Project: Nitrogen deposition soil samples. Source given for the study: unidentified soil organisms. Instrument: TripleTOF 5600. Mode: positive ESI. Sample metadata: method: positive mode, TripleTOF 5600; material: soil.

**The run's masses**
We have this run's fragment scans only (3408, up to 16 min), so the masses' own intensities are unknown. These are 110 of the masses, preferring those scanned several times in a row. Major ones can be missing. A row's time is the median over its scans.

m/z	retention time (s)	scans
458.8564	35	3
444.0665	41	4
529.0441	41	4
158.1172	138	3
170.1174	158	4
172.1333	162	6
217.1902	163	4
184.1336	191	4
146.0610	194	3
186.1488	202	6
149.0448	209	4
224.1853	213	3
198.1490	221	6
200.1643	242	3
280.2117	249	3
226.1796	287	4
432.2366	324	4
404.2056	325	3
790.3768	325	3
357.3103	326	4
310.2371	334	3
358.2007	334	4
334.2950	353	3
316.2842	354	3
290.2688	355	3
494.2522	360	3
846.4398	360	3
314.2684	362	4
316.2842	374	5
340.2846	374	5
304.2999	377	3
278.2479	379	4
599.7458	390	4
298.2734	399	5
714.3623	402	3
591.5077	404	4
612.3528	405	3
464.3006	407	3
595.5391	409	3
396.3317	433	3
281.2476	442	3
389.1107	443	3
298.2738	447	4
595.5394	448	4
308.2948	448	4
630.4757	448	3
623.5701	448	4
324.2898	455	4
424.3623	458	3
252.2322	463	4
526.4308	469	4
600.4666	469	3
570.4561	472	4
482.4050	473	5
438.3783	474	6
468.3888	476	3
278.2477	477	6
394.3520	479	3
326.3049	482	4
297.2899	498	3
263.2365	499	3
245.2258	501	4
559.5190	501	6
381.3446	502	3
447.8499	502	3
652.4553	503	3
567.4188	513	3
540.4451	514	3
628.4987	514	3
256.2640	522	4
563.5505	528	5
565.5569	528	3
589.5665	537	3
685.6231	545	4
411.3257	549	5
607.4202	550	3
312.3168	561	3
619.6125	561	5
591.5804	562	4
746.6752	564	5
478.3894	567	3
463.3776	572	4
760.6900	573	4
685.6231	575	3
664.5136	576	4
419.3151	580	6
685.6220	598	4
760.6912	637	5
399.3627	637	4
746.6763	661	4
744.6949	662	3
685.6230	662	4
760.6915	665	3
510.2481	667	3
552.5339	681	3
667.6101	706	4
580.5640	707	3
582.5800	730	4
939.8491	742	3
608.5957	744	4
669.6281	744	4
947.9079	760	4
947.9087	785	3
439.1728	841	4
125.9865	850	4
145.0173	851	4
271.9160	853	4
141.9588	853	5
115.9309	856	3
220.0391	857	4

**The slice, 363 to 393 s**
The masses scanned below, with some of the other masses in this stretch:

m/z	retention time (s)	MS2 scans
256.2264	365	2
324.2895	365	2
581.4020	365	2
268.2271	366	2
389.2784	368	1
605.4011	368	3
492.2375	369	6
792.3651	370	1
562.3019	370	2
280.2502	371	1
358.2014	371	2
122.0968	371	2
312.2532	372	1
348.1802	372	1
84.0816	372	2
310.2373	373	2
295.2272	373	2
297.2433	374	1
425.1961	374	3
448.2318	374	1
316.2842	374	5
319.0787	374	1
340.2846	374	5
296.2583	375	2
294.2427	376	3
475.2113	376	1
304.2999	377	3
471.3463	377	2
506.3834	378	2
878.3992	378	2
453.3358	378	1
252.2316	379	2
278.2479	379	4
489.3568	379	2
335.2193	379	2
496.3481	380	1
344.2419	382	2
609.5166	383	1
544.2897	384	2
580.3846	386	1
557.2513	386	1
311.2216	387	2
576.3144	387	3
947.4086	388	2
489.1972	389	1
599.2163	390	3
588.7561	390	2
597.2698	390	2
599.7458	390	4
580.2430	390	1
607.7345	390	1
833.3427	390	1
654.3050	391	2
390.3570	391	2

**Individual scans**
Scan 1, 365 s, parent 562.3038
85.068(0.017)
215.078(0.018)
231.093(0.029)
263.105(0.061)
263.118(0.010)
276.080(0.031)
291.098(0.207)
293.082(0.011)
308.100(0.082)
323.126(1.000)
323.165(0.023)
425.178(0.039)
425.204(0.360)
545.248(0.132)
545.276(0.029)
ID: Tentative composition C30H44NO9+. Some main peaks are unassigned, so the spectrum may be mixed.

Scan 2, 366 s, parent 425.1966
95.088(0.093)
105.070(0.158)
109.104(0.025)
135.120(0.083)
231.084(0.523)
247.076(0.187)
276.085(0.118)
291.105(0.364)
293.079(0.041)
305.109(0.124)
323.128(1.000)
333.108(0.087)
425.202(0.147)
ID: Ion C25H29O6+, likely [M+H]+ of C25H28O6; structure open. A better scan would help confirm this.
Peak formulas, by exact mass:
105.070 C8H9+
247.076 C17H11O2+ loss of C8H18O4
323.128 C20H19O4+ loss of C5H10O2

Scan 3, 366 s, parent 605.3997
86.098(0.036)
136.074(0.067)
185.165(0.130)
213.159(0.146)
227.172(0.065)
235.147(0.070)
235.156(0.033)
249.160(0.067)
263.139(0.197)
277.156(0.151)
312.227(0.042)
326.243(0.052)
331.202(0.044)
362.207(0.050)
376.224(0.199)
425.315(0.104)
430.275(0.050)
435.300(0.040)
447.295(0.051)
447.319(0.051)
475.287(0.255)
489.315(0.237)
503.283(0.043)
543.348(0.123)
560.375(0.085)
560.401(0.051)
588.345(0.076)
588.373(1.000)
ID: Ion C31H53N6O6+, likely [M+NH4]+ of C31H49N5O6; structure open. Likely class: Carboxylic acids and derivatives.
Peak formulas, by exact mass:
185.165 C10H21N2O+
213.159 C11H21N2O2+
235.147 C18H19+
249.160 C14H21N2O2+
263.139 C14H19N2O3+
277.156 C15H21N2O3+
331.202 C19H27N2O3+
362.207 C19H28N3O4+
376.224 C20H30N3O4+
447.319 C21H43N4O6+ loss of C10H10N2
475.287 C29H37N3O3+•
588.373 C31H50N5O6+ loss of NH3

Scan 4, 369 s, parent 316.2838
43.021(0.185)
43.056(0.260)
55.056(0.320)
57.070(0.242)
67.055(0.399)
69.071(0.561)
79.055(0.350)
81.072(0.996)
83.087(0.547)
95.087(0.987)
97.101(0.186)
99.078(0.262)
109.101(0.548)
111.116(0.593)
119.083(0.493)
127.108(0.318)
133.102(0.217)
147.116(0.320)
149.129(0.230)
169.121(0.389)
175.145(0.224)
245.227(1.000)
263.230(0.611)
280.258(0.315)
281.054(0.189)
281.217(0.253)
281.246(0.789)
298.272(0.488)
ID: Ion formula C18H38NO3+; adduct and structure open. A better scan would help confirm this.

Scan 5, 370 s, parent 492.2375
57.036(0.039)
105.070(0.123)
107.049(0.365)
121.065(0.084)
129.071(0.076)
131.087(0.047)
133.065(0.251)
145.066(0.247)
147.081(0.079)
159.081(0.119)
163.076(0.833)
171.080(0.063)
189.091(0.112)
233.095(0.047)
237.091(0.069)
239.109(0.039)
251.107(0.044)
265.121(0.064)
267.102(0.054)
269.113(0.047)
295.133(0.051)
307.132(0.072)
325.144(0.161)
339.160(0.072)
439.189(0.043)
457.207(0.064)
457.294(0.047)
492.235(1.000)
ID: Ion C29H34NO6+, likely [M+NH4]+ of C29H30O6; structure open.
Peak formulas, by exact mass:
105.070 C8H9+
107.049 C7H7O+
121.065 C8H9O+
133.065 C9H9O+
145.066 C10H9O+
147.081 C10H11O+
159.081 C11H11O+
163.076 C10H11O2+
171.080 C12H11O+
189.091 C12H13O2+
233.095 C17H13O+
237.091 C16H13O2+
251.107 C17H15O2+
265.121 C18H17O2+
267.102 C17H15O3+
295.133 C19H19O3+ loss of C10H15NO3
307.132 C20H19O3+ loss of C9H15NO3
325.144 C20H21O4+ loss of C9H13NO2
339.160 C21H23O4+ loss of C8H11NO2
439.189 C29H27O4+ loss of 2 H2O + NH3
492.235 precursor
Candidates for C29H30O6 [M+NH4]+, with the chance of each:
c1ccc(OCC2CO2)c(Cc2cccc(Cc3ccccc3OCC3CO3)c2OCC2CO2)c1 (0.09)
CC(c1ccc(OCC2CO2)cc1)(c1ccc(OCC2CO2)cc1)c1ccc(OCC2CO2)cc1 (0.06)
c1cc(OCC2CO2)ccc1Cc1ccc(Cc2ccc(OCC3CO3)cc2)c(OCC2CO2)c1 (0.04)
other (0.81)

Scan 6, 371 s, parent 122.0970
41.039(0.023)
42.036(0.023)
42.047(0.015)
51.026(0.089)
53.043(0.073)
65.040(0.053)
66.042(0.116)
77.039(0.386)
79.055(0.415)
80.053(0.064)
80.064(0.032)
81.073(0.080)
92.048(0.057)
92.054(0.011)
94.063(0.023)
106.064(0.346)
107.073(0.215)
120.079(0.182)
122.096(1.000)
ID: Ion formula C8H12N+; adduct and structure open. A better scan would help confirm this.

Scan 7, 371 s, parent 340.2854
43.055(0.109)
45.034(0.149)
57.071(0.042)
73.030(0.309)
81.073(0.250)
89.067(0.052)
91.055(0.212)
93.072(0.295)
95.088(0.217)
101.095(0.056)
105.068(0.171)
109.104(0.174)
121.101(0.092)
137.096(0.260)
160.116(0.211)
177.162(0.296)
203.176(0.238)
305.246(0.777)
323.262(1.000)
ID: Ion formula C20H38NO3+; adduct and structure open. A better scan would help confirm this.

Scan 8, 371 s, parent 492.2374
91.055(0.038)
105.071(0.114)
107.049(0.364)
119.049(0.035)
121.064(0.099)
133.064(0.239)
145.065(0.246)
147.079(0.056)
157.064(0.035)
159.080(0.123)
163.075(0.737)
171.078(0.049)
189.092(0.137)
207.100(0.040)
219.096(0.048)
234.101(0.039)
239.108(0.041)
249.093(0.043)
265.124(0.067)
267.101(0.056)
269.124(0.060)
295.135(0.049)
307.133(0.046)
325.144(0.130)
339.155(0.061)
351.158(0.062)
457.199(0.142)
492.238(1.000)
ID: Ion C29H34NO6+, likely [M+NH4]+ of C29H30O6; structure open.
Peak formulas, by exact mass:
91.055 C7H7+
105.071 C8H9+
107.049 C7H7O+
119.049 C8H7O+
121.064 C8H9O+
133.064 C9H9O+
145.065 C10H9O+
163.075 C10H11O2+
189.092 C12H13O2+
239.108 C16H15O2+
249.093 C17H13O2+
265.124 C18H17O2+
267.101 C17H15O3+
295.135 C19H19O3+ loss of C10H15NO3
307.133 C20H19O3+ loss of C9H15NO3
325.144 C20H21O4+ loss of C9H13NO2
351.158 C22H23O4+ loss of C7H11NO2
457.199 C29H29O5+ loss of H2O + NH3
492.238 precursor
Candidates for C29H30O6 [M+NH4]+, with the chance of each:
c1ccc(OCC2CO2)c(Cc2cccc(Cc3ccccc3OCC3CO3)c2OCC2CO2)c1 (0.09)
CC(c1ccc(OCC2CO2)cc1)(c1ccc(OCC2CO2)cc1)c1ccc(OCC2CO2)cc1 (0.06)
c1cc(OCC2CO2)ccc1Cc1ccc(Cc2ccc(OCC3CO3)cc2)c(OCC2CO2)c1 (0.04)
other (0.81)

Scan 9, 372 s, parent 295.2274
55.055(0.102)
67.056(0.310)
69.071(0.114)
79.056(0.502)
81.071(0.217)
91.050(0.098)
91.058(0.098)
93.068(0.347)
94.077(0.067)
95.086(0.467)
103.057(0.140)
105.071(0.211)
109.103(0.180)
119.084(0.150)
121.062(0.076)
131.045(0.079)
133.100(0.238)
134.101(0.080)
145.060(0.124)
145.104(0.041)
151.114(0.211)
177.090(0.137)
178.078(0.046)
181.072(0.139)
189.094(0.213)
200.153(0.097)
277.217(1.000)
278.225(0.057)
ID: Ion formula C18H31O3+; adduct and structure open. A better scan would help confirm this.

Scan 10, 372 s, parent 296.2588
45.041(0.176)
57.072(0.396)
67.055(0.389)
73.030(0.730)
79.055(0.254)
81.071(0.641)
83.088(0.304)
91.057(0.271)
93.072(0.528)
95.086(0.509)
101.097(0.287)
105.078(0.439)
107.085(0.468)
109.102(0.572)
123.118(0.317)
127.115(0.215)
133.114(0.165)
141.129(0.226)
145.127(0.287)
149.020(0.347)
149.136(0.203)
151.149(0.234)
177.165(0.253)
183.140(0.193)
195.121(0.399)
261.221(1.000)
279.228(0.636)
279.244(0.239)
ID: Ion formula C18H34NO2+; adduct and structure open.

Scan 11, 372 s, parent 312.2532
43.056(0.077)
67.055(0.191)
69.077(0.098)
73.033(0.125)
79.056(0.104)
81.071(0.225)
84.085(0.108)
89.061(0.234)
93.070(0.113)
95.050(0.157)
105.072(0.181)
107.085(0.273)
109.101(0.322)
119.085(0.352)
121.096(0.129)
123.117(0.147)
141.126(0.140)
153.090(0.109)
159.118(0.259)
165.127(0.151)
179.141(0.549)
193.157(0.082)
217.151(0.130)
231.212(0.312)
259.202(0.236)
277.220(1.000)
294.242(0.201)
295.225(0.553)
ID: Ion formula C18H34NO3+; adduct and structure open.

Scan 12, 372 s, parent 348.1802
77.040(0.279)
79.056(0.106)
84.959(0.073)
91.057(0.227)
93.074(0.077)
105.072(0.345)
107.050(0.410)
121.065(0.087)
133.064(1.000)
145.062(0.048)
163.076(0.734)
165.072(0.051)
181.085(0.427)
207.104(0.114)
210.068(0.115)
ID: Ion C19H26NO5+, likely [M+NH4]+ of C19H22O5; structure open. A better scan would help confirm this.
Peak formulas, by exact mass:
107.050 C7H7O+
121.065 C8H9O+
133.064 C9H9O+
163.076 C10H11O2+ loss of C9H15NO3
181.085 C10H13O3+ loss of C9H13NO2

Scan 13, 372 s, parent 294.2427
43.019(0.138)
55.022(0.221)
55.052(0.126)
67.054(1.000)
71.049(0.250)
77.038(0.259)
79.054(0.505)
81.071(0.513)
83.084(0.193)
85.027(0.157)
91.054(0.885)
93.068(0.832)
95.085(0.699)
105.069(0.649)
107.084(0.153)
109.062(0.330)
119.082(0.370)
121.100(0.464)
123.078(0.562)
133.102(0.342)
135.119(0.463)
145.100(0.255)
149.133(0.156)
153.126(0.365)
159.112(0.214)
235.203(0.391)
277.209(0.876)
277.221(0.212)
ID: Ion formula C18H32NO2+; adduct and structure open. A better scan would help confirm this.

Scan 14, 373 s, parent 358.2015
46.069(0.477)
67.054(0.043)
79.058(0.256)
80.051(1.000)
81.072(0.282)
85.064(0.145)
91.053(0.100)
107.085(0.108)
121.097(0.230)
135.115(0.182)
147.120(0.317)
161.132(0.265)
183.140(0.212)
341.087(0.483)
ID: Tentative composition C21H28NO4+. Some main peaks are unassigned, so the spectrum may be mixed.

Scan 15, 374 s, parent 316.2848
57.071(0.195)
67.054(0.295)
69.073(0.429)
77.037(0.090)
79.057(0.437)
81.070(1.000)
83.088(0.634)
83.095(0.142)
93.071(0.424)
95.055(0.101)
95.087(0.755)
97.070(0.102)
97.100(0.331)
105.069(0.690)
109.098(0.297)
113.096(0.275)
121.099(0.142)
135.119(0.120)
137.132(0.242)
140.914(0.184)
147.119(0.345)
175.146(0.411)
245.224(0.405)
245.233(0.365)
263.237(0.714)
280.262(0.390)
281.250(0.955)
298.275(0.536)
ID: Ion formula C18H38NO3+; adduct and structure open. A better scan would help confirm this.

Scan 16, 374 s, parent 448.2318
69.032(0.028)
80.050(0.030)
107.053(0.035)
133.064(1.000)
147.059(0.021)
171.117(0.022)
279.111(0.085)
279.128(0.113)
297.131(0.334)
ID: Ion C24H34NO7+, likely [M+NH4]+ of C24H30O7; structure open.
Peak formulas, by exact mass:
133.064 C9H9O+

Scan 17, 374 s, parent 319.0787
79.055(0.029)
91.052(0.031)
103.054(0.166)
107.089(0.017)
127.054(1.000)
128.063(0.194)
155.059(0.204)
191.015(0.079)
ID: Tentative composition C20H15O2S+.
Peak formulas, by exact mass:
103.054 C8H7+
127.054 C10H7+ loss of C10H8O2S
Candidates for C20H14O2S [M+H]+, with the chance of each:
1-(2-hydroxynaphthalen-1-yl)sulfanylnaphthalen-2-ol, Oc1ccc2ccccc2c1Sc1c(O)ccc2ccccc12 (0.11)
2-naphthalen-2-ylsulfonylnaphthalene, O=S(=O)(c1ccc2ccccc2c1)c1ccc2ccccc2c1 (0.11)
1-naphthalen-1-ylsulfonylnaphthalene, O=S(=O)(c1cccc2ccccc12)c1cccc2ccccc12 (0.04)
2-naphthalen-1-ylsulfonylnaphthalene, O=S(=O)(c1ccc2ccccc2c1)c1cccc2ccccc12 (0.03)
other (0.71)

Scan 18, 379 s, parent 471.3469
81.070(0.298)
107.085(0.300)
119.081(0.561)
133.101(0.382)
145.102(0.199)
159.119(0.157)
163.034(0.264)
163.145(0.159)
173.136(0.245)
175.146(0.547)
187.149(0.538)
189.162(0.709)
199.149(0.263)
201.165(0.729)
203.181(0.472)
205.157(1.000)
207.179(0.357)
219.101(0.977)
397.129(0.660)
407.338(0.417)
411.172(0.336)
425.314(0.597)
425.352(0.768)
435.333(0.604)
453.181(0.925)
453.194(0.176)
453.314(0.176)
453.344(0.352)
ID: Ion formula C30H47O4+; adduct and structure open.

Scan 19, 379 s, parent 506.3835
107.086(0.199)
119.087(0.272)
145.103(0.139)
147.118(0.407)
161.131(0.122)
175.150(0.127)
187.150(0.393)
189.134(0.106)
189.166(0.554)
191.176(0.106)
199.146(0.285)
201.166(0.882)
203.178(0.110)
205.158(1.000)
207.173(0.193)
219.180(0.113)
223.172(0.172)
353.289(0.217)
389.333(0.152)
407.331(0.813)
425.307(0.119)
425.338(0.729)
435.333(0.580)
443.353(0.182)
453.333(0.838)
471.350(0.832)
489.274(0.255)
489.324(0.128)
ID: Ion formula C30H52NO5+; adduct and structure open. A better scan would help confirm this.

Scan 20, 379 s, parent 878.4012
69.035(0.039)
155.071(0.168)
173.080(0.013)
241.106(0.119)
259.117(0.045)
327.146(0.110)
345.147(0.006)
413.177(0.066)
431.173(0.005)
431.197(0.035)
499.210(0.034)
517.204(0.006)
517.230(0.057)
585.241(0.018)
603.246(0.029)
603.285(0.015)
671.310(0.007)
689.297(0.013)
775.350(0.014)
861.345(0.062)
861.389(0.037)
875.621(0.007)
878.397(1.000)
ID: Tentative composition C40H64NO20+.
Peak formulas, by exact mass:
155.071 C8H11O3+
173.080 C8H13O4+
259.117 C12H19O6+
413.177 C27H25O4+
431.197 C23H29NO7+•
517.230 C24H37O12+
585.241 C24H41O16+
603.285 C25H47O16+
878.397 precursor

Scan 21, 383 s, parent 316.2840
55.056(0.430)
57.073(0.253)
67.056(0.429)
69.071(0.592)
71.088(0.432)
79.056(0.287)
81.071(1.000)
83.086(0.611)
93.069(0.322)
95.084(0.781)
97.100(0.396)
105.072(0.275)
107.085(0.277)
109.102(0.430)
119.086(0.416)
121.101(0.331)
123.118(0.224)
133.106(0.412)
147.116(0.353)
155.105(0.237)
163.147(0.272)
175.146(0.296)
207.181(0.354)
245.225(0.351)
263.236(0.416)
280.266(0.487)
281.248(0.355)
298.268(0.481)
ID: Ion formula C18H38NO3+; adduct and structure open.

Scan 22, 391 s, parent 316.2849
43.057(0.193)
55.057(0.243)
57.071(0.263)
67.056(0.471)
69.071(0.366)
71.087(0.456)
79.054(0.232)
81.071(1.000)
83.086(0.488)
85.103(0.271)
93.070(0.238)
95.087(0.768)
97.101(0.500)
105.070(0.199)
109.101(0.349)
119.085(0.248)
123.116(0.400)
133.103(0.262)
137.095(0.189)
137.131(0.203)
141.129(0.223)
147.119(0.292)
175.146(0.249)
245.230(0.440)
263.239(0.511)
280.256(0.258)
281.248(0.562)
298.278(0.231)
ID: Ion formula C18H38NO3+; adduct and structure open. Another ion of the same compound would help confirm this.

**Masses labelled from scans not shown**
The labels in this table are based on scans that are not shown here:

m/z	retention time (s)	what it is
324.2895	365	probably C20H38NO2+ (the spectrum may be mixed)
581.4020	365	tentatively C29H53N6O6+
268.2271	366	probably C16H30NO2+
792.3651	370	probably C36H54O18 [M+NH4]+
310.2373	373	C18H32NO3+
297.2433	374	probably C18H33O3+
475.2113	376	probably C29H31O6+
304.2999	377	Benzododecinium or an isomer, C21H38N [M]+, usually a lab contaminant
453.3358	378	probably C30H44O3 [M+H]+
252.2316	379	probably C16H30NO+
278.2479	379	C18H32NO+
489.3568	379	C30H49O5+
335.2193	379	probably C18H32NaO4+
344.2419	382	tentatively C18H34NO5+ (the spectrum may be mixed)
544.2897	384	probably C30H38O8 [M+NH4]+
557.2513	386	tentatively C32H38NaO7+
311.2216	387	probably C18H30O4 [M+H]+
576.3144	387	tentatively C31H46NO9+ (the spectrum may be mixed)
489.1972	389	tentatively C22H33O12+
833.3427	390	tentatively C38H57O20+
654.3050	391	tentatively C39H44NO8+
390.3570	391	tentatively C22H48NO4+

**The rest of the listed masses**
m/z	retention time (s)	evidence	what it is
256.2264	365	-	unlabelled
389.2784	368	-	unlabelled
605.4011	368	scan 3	probably C31H49N5O6 [M+NH4]+
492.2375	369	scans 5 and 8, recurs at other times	probably C29H30O6 [M+NH4]+ (perhaps background, or a peak's tail)
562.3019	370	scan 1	tentatively C30H44NO9+ (the spectrum may be mixed)
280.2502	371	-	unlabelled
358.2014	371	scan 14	tentatively C21H28NO4+ (the spectrum may be mixed)
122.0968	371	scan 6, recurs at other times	probably C8H12N+ (perhaps background, or a peak's tail)
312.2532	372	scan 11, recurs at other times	probably C18H34NO3+ (perhaps background, or a peak's tail)
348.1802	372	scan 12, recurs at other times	probably C19H22O5 [M+NH4]+ (perhaps background, or a peak's tail)
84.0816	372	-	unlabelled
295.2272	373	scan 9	probably C18H31O3+
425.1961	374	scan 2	probably C25H28O6 [M+H]+
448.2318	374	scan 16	probably C24H30O7 [M+NH4]+
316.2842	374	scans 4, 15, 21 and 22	probably C18H38NO3+
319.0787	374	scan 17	tentatively C20H15O2S+
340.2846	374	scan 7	probably C20H38NO3+
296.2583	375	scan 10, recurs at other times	probably C18H34NO2+ (perhaps background, or a peak's tail)
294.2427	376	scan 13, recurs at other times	probably C18H32NO2+ (perhaps background, or a peak's tail)
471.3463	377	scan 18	probably C30H47O4+
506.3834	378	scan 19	probably C30H52NO5+
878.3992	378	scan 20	tentatively C40H64NO20+
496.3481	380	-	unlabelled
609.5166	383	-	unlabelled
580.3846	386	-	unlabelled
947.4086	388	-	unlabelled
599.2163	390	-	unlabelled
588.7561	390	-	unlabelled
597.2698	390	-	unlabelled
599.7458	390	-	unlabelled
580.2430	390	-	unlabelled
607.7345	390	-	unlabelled